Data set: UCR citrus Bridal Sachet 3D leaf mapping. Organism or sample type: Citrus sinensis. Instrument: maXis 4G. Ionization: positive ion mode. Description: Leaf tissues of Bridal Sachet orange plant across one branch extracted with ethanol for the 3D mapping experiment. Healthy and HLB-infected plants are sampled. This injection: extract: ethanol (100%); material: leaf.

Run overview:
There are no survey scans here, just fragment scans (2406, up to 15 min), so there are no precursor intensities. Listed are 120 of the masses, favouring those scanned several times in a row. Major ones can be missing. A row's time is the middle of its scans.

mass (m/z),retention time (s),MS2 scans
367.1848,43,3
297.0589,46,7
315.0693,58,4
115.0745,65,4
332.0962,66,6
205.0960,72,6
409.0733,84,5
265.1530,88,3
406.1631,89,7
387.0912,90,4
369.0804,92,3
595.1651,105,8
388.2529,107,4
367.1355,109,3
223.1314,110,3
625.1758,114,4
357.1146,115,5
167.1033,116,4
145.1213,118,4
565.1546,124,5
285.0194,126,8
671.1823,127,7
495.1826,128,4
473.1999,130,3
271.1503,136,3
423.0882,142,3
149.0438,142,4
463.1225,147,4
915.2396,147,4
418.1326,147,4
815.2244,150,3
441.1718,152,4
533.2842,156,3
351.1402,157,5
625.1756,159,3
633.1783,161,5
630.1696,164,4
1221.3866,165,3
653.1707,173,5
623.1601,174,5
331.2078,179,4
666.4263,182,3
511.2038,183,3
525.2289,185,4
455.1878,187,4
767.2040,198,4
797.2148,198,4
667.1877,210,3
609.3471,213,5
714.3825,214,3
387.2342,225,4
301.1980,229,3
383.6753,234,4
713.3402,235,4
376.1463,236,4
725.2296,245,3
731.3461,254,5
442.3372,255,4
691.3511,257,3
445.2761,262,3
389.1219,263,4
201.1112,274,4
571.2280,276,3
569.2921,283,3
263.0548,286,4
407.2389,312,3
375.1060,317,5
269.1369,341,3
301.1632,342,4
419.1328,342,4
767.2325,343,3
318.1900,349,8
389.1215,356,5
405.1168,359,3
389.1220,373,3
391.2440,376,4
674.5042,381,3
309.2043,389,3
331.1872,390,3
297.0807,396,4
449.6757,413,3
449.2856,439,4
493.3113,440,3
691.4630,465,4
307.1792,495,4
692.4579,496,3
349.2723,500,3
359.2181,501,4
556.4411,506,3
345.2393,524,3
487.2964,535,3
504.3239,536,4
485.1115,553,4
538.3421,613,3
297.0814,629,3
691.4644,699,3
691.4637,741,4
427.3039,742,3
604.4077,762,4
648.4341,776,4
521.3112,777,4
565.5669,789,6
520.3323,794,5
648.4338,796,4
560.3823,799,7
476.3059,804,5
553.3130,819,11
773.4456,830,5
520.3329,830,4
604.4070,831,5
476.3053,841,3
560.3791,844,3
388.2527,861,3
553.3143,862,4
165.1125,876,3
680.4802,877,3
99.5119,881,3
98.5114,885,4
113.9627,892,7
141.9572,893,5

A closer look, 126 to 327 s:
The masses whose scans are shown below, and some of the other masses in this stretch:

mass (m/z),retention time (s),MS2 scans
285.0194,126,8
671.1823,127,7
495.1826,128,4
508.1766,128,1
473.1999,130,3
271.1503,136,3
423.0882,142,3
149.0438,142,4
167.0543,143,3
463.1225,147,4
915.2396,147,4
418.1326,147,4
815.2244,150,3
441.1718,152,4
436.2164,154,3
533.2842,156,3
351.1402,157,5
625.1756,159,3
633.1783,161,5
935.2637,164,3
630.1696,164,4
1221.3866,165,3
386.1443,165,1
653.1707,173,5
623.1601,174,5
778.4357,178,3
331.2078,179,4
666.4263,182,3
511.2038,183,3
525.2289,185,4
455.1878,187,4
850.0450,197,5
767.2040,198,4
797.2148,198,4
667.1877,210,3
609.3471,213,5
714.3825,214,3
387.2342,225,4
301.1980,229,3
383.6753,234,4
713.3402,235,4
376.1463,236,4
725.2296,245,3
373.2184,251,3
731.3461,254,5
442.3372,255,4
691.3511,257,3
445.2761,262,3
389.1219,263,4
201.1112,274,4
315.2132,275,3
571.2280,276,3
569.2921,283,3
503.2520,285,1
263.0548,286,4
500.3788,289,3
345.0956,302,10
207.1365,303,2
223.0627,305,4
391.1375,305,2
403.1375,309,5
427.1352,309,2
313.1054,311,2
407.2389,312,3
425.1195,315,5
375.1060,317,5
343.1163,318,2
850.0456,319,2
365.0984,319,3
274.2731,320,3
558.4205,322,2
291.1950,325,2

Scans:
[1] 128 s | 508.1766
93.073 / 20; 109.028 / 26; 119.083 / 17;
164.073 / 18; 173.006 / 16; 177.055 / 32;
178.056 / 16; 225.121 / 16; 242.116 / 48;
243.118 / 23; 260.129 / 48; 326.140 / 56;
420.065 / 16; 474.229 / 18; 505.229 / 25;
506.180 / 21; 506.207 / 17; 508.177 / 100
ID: Ion C24H30NO11+, likely [M+H]+ of C24H29NO11; structure open. A better scan would help confirm this.
Fragment ions:
- m/z 109.028 C6H5O2+
- m/z 173.006 C6H5O6+
- m/z 177.055 C10H9O3+
- m/z 242.116 C15H16NO2+
- m/z 260.129 C15H18NO3+
- m/z 326.140 C19H20NO4+
- m/z 508.177 precursor

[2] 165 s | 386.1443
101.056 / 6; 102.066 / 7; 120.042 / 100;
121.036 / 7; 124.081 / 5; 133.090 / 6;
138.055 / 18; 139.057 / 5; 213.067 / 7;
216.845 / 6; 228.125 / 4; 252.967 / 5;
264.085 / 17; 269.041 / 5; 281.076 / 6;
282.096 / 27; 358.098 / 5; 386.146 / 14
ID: Ion C17H24NO9+, likely [M+H]+ of C17H23NO9; structure open. Class: Benzene and substituted derivatives.
Fragment ions:
- m/z 120.042 C7H6NO+
- m/z 138.055 C7H8NO2+
- m/z 264.085 C13H14NO5+
- m/z 269.041 C15H9O5+
- m/z 282.096 C13H16NO6+
- m/z 386.146 precursor

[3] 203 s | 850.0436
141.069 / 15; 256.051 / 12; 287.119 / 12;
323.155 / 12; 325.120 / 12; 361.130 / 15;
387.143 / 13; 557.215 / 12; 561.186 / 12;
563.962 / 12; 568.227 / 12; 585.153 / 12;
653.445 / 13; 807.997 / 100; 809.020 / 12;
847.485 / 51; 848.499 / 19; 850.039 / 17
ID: Losses from the precursor: C3H6 to 807.997. Small ions: 141.069 C11H9+.

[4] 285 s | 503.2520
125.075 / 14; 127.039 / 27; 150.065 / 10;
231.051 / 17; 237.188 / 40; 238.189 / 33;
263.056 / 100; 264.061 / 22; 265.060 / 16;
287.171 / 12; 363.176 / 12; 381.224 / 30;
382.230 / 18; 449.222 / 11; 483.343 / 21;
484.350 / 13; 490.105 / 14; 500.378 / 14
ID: Losses from the precursor: 3 H2O to 449.222.

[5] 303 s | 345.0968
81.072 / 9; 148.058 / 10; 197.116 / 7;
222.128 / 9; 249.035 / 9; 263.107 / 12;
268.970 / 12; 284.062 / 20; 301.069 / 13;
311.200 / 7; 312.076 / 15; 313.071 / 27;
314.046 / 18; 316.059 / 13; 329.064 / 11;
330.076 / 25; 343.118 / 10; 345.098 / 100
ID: Ion C18H17O7+, likely [M+H]+ of C18H16O7; structure open.

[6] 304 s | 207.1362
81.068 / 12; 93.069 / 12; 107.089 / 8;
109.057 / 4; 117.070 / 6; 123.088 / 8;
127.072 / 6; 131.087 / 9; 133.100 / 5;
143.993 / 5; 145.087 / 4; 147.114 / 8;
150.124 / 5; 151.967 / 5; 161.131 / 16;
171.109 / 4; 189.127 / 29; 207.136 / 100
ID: Tentative composition C13H19O2+.
Fragment ions:
- m/z 81.068 C6H9+
- m/z 93.069 C7H9+
- m/z 117.070 C9H9+ (loss of C4H10O2)
- m/z 133.100 C10H13+ (loss of C3H6O2)
- m/z 161.131 C12H17+ (loss of CH2O2)
- m/z 189.127 C13H17O+ (loss of H2O)
- m/z 207.136 precursor

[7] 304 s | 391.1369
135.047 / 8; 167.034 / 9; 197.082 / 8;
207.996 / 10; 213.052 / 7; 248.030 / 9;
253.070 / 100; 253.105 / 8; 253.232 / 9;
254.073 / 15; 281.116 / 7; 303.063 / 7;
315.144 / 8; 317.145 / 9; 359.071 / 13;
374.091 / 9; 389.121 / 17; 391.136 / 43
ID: Tentative composition C20H23O8+. A better scan would help confirm this.
Fragment ions:
- m/z 167.034 C8H7O4+
- m/z 197.082 C10H13O4+
- m/z 253.070 C12H13O6+
- m/z 253.105 C13H17O5+
- m/z 281.116 C18H17O3+
- m/z 303.063 C19H11O4+
- m/z 391.136 precursor

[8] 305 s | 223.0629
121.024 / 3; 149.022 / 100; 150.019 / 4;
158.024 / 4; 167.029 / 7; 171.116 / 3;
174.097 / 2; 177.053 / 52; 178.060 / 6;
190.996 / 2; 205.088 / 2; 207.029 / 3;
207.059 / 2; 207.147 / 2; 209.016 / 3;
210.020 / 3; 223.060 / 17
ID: Likely calcium adduct ion: CaC10H15O3+.

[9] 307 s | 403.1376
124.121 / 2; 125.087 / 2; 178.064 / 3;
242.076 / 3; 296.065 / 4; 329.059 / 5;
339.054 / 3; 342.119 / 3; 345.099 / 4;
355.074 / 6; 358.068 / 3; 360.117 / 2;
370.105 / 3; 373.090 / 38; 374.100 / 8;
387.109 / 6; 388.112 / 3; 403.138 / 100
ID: Ion C21H23O8+, likely [M+H]+ of C21H22O8; structure open. Class: Flavonoids.
Fragment ions:
- m/z 373.090 C19H17O8+ (loss of C2H6)
- m/z 387.109 C20H19O8+ (loss of CH4)
- m/z 403.138 precursor
Ranked candidates for C21H22O8 [M+H]+:
- Hexamethylquercetagetin, COc1ccc(-c2oc3cc(OC)c(OC)c(OC)c3c(=O)c2OC)cc1OC, p=7%
- Nobiletin, COc1ccc(-c2cc(=O)c3c(OC)c(OC)c(OC)c(OC)c3o2)cc1OC, p=4%
- other, p=89%

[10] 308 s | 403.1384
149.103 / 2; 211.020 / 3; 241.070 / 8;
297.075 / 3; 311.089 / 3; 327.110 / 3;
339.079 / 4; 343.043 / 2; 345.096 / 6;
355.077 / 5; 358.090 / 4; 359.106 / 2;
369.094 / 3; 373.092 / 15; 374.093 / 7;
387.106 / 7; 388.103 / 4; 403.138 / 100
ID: Ion C21H23O8+, likely [M+H]+ of C21H22O8; structure open.

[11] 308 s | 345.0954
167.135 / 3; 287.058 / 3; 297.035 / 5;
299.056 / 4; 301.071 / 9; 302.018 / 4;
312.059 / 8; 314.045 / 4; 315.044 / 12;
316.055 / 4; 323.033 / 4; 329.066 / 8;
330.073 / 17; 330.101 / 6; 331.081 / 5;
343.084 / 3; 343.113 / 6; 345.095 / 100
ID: Ion formula C18H17O7+; adduct and structure open.

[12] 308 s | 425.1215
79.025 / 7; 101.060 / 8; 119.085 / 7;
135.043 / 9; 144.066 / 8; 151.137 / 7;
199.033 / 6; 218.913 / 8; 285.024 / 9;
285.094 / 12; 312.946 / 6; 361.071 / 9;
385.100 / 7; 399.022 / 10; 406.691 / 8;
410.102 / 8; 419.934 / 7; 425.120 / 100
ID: Ion formula C21H22NaO8+; adduct and structure open. A better scan would help confirm this.

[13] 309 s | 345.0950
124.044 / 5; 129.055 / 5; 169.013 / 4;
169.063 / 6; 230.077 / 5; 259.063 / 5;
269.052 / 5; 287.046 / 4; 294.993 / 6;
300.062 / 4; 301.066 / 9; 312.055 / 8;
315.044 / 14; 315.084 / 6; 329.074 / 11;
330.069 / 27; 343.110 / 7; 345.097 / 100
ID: Ion C18H17O7+, likely [M+H]+ of C18H16O7; structure open.

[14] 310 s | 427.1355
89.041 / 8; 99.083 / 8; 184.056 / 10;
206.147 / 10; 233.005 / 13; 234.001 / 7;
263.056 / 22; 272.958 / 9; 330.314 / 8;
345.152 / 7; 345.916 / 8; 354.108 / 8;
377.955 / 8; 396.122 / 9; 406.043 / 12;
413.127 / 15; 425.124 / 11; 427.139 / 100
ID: Tentative composition C21H24NaO8+. A better scan would help confirm this.

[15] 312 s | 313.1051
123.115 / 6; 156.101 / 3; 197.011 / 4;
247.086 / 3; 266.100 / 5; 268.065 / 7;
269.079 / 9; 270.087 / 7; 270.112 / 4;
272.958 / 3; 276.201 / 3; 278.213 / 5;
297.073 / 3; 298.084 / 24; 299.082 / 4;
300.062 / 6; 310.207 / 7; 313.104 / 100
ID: Ion C18H17O5+, likely [M+H]+ of C18H16O5; structure open.

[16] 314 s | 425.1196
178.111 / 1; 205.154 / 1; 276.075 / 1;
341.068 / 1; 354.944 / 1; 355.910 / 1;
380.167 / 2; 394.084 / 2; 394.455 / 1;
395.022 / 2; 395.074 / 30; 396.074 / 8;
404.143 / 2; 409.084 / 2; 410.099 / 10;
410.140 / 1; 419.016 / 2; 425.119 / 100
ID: Ion C21H22NaO8+, likely [M+Na]+ of C21H22O8; structure open. A better scan would help confirm this.
Fragment ions:
- m/z 395.074 C19H16NaO8+ (loss of C2H6)
- m/z 425.119 precursor

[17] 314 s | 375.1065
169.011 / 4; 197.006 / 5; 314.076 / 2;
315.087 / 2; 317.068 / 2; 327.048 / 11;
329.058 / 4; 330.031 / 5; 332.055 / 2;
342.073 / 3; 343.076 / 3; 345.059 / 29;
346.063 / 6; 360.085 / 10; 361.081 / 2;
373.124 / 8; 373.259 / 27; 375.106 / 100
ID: Ion C19H19O8+, likely [M+H]+ of C19H18O8; structure open. Class: Flavonoids. A better scan would help confirm this.
Fragment ions:
- m/z 169.011 C7H5O5+
- m/z 197.006 C8H5O6+
- m/z 315.087 C17H15O6+ (loss of C2H4O2)
- m/z 327.048 C17H11O7+
- m/z 345.059 C17H13O8+ (loss of C2H6)
- m/z 375.106 precursor
Ranked candidates for C19H18O8 [M+H]+:
- Hymenoxin, COc1ccc(-c2cc(=O)c3c(O)c(OC)c(O)c(OC)c3o2)cc1OC, p=10%
- skullcapflavone II, COc1cccc(O)c1-c1cc(=O)c2c(O)c(OC)c(OC)c(OC)c2o1, p=5%
- other, p=85%

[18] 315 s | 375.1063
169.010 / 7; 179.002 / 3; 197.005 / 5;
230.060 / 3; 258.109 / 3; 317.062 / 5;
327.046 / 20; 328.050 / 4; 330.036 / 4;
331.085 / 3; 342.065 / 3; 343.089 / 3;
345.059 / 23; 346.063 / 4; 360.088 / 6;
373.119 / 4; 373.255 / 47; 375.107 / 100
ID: Ion formula C19H19O8+; adduct and structure open. A better scan would help confirm this.

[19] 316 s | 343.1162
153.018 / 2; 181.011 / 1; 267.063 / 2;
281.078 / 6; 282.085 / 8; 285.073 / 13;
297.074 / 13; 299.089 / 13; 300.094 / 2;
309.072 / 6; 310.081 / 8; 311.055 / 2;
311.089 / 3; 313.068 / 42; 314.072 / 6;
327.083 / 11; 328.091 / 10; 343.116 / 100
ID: Level 2: Scutellarein tetramethyl ether | C19H18O6 | [M+H]+ | COc1ccc(-c2cc(=O)c3c(OC)c(OC)c(OC)cc3o2)cc1 Stereochemistry is not determined. Compound class: Flavonoids.
Fragment ions:
- m/z 153.018 C7H5O4+
- m/z 181.011 C8H5O5+
- m/z 267.063 C16H11O4+ (loss of C3H8O2)
- m/z 281.078 C17H13O4+ (loss of C2H6O2)
- m/z 285.073 C16H13O5+ (loss of C3H6O)
- m/z 297.074 C17H13O5+ (loss of C2H6O)
- m/z 299.089 C17H15O5+ (loss of C2H4O)
- m/z 311.089 C18H15O5+ (loss of CH4O)
- m/z 313.068 C17H13O6+ (loss of C2H6)
- m/z 327.083 C18H15O6+ (loss of CH4)
- m/z 343.116 precursor

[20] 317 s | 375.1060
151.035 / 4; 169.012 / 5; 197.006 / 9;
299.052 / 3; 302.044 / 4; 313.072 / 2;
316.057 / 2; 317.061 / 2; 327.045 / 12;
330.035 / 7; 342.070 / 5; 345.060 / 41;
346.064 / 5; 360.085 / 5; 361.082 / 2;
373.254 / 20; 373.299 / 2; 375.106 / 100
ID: Ion C19H19O8+, likely [M+H]+ of C19H18O8; structure open. Class: Flavonoids.
Fragment ions:
- m/z 169.012 C7H5O5+
- m/z 197.006 C8H5O6+
- m/z 299.052 C16H11O6+ (loss of C3H8O2)
- m/z 313.072 C17H13O6+ (loss of C2H6O2)
- m/z 345.060 C17H13O8+ (loss of C2H6)
- m/z 375.106 precursor
Ranked candidates for C19H18O8 [M+H]+:
- COc1ccc(O)cc1-c1cc(=O)c2c(O)c(OC)c(OC)c(OC)c2o1, p=11%
- Gardenin D, COc1ccc(-c2cc(=O)c3c(O)c(OC)c(OC)c(OC)c3o2)cc1O, p=9%
- 8-Methoxycirsilineol, COc1cc(-c2cc(=O)c3c(O)c(OC)c(OC)c(OC)c3o2)ccc1O, p=6%
- other, p=74%

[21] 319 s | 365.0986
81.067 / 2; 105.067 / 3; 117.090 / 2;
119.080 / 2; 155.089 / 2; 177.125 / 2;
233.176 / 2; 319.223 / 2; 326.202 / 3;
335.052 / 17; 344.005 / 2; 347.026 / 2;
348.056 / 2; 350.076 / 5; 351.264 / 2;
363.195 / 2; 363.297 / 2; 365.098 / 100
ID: Elutes with scan 19, and together they fit one molecule, C19H18O6, as [M+H]+ there and [M+Na]+ here. That would make the ion C19H18NaO6+.
Fragment ions:
- m/z 335.052 C17H12NaO6+ (loss of C2H6)
- m/z 365.098 precursor
Ranked candidates for C19H18O6 [M+Na]+:
- zapotin, COc1cccc(OC)c1-c1cc(=O)c2c(OC)c(OC)ccc2o1, p=13%
- other, p=87%

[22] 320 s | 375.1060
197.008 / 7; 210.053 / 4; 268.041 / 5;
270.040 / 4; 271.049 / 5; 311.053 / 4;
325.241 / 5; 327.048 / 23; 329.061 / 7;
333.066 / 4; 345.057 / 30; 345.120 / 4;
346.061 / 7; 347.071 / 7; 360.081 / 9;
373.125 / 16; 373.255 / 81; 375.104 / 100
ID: Ion C19H19O8+, likely [M+H]+ of C19H18O8; structure open.

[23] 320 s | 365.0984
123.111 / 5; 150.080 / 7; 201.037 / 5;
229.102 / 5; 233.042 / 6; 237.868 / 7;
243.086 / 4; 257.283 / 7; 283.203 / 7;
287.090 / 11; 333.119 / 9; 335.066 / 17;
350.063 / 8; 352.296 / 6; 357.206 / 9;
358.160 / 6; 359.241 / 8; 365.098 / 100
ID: Elutes with scan 19, and the two masses fit one molecule, C19H18O6, as [M+H]+ there and [M+Na]+ here. The ion is then C19H18NaO6+.

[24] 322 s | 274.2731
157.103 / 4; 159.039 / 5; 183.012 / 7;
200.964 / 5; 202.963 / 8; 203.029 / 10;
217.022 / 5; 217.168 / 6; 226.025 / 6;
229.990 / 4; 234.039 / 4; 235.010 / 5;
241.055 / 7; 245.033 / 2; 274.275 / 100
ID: Tentative composition C16H36NO2+. A better scan would help confirm this.

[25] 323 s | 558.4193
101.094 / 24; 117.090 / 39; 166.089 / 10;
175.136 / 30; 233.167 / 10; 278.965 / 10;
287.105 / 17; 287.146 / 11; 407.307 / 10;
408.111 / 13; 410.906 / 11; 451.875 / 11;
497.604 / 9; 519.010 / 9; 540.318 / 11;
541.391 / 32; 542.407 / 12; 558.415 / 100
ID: Ion formula C27H60NO10+; adduct and structure open. This ion alone may not settle the call.

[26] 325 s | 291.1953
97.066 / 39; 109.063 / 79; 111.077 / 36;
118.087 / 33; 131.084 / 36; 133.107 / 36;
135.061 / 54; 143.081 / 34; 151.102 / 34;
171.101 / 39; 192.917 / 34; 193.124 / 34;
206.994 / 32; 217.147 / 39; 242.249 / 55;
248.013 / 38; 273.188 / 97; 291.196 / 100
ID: Small ions: 97.066 C6H9O+.

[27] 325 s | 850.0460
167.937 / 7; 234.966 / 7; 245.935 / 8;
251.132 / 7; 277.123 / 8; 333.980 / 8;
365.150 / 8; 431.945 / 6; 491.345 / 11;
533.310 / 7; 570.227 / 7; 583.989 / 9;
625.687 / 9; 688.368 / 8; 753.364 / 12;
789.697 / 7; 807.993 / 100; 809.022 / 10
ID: Losses from the precursor: C3H6 to 807.993.

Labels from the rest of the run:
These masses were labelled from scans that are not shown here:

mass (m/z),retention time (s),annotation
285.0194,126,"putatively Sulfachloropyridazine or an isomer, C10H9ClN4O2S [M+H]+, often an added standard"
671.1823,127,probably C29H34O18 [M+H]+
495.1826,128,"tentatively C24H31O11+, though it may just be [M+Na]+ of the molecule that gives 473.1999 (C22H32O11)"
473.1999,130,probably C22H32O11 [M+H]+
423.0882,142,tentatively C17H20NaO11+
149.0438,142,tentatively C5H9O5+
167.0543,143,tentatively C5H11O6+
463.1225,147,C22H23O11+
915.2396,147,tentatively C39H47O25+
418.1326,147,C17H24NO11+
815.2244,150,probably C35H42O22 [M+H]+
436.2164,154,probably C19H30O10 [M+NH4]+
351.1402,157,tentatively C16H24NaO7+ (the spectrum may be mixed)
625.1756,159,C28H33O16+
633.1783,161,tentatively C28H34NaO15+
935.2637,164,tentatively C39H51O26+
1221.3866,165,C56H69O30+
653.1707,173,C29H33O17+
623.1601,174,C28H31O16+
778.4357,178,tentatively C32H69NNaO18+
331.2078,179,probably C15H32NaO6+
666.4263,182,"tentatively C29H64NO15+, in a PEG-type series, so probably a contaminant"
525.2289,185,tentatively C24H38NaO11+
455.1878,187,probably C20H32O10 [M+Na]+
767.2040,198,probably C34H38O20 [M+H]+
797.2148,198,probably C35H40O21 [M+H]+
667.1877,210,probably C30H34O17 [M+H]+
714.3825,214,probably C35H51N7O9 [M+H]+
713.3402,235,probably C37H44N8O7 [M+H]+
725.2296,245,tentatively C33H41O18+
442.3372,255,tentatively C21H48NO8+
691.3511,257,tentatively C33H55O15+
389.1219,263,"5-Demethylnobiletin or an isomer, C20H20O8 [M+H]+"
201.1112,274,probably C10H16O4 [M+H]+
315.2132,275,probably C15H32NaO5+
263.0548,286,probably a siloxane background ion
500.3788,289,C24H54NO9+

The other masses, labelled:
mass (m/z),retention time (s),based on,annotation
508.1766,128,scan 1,probably C24H29NO11 [M+H]+
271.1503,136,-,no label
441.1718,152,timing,probably [M+Na]+ of the molecule that gives 436.2164 (C19H30O10)
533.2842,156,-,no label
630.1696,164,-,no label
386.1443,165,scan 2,probably C17H23NO9 [M+H]+
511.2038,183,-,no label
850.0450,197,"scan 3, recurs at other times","no label (perhaps background, or a peak's tail)"
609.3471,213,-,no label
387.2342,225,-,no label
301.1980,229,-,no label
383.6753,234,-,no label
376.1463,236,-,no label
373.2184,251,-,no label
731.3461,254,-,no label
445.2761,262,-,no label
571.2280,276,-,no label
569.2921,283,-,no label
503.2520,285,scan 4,no label
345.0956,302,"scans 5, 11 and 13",probably C18H16O7 [M+H]+
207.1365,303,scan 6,tentatively C13H19O2+
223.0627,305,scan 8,probably a calcium adduct ion
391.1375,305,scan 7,tentatively C20H23O8+
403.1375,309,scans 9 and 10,probably C21H22O8 [M+H]+
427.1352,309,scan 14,tentatively C21H24NaO8+
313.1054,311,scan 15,probably C18H16O5 [M+H]+
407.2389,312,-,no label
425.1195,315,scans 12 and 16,probably C21H22O8 [M+Na]+
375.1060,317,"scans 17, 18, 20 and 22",probably C19H18O8 [M+H]+
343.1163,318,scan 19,"putatively Scutellarein tetramethyl ether, C19H18O6 [M+H]+"
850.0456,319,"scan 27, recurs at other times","no label (perhaps background, or a peak's tail)"
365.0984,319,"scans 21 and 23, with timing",probably [M+Na]+ of the molecule that gives 343.1163 (putatively Scutellarein tetramethyl ether)
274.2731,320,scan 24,tentatively C16H36NO2+
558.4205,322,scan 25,probably C27H60NO10+
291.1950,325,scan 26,no label

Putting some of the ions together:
- At 154 s, 2 masses probably come from one molecule, C19H30O10: 436.2164 [M+NH4]+ and 441.1718 [M+Na]+.
- At 318 s, 2 masses probably come from one molecule, putatively Scutellarein tetramethyl ether (C19H18O6): 343.1163 [M+H]+ and 365.0984 [M+Na]+.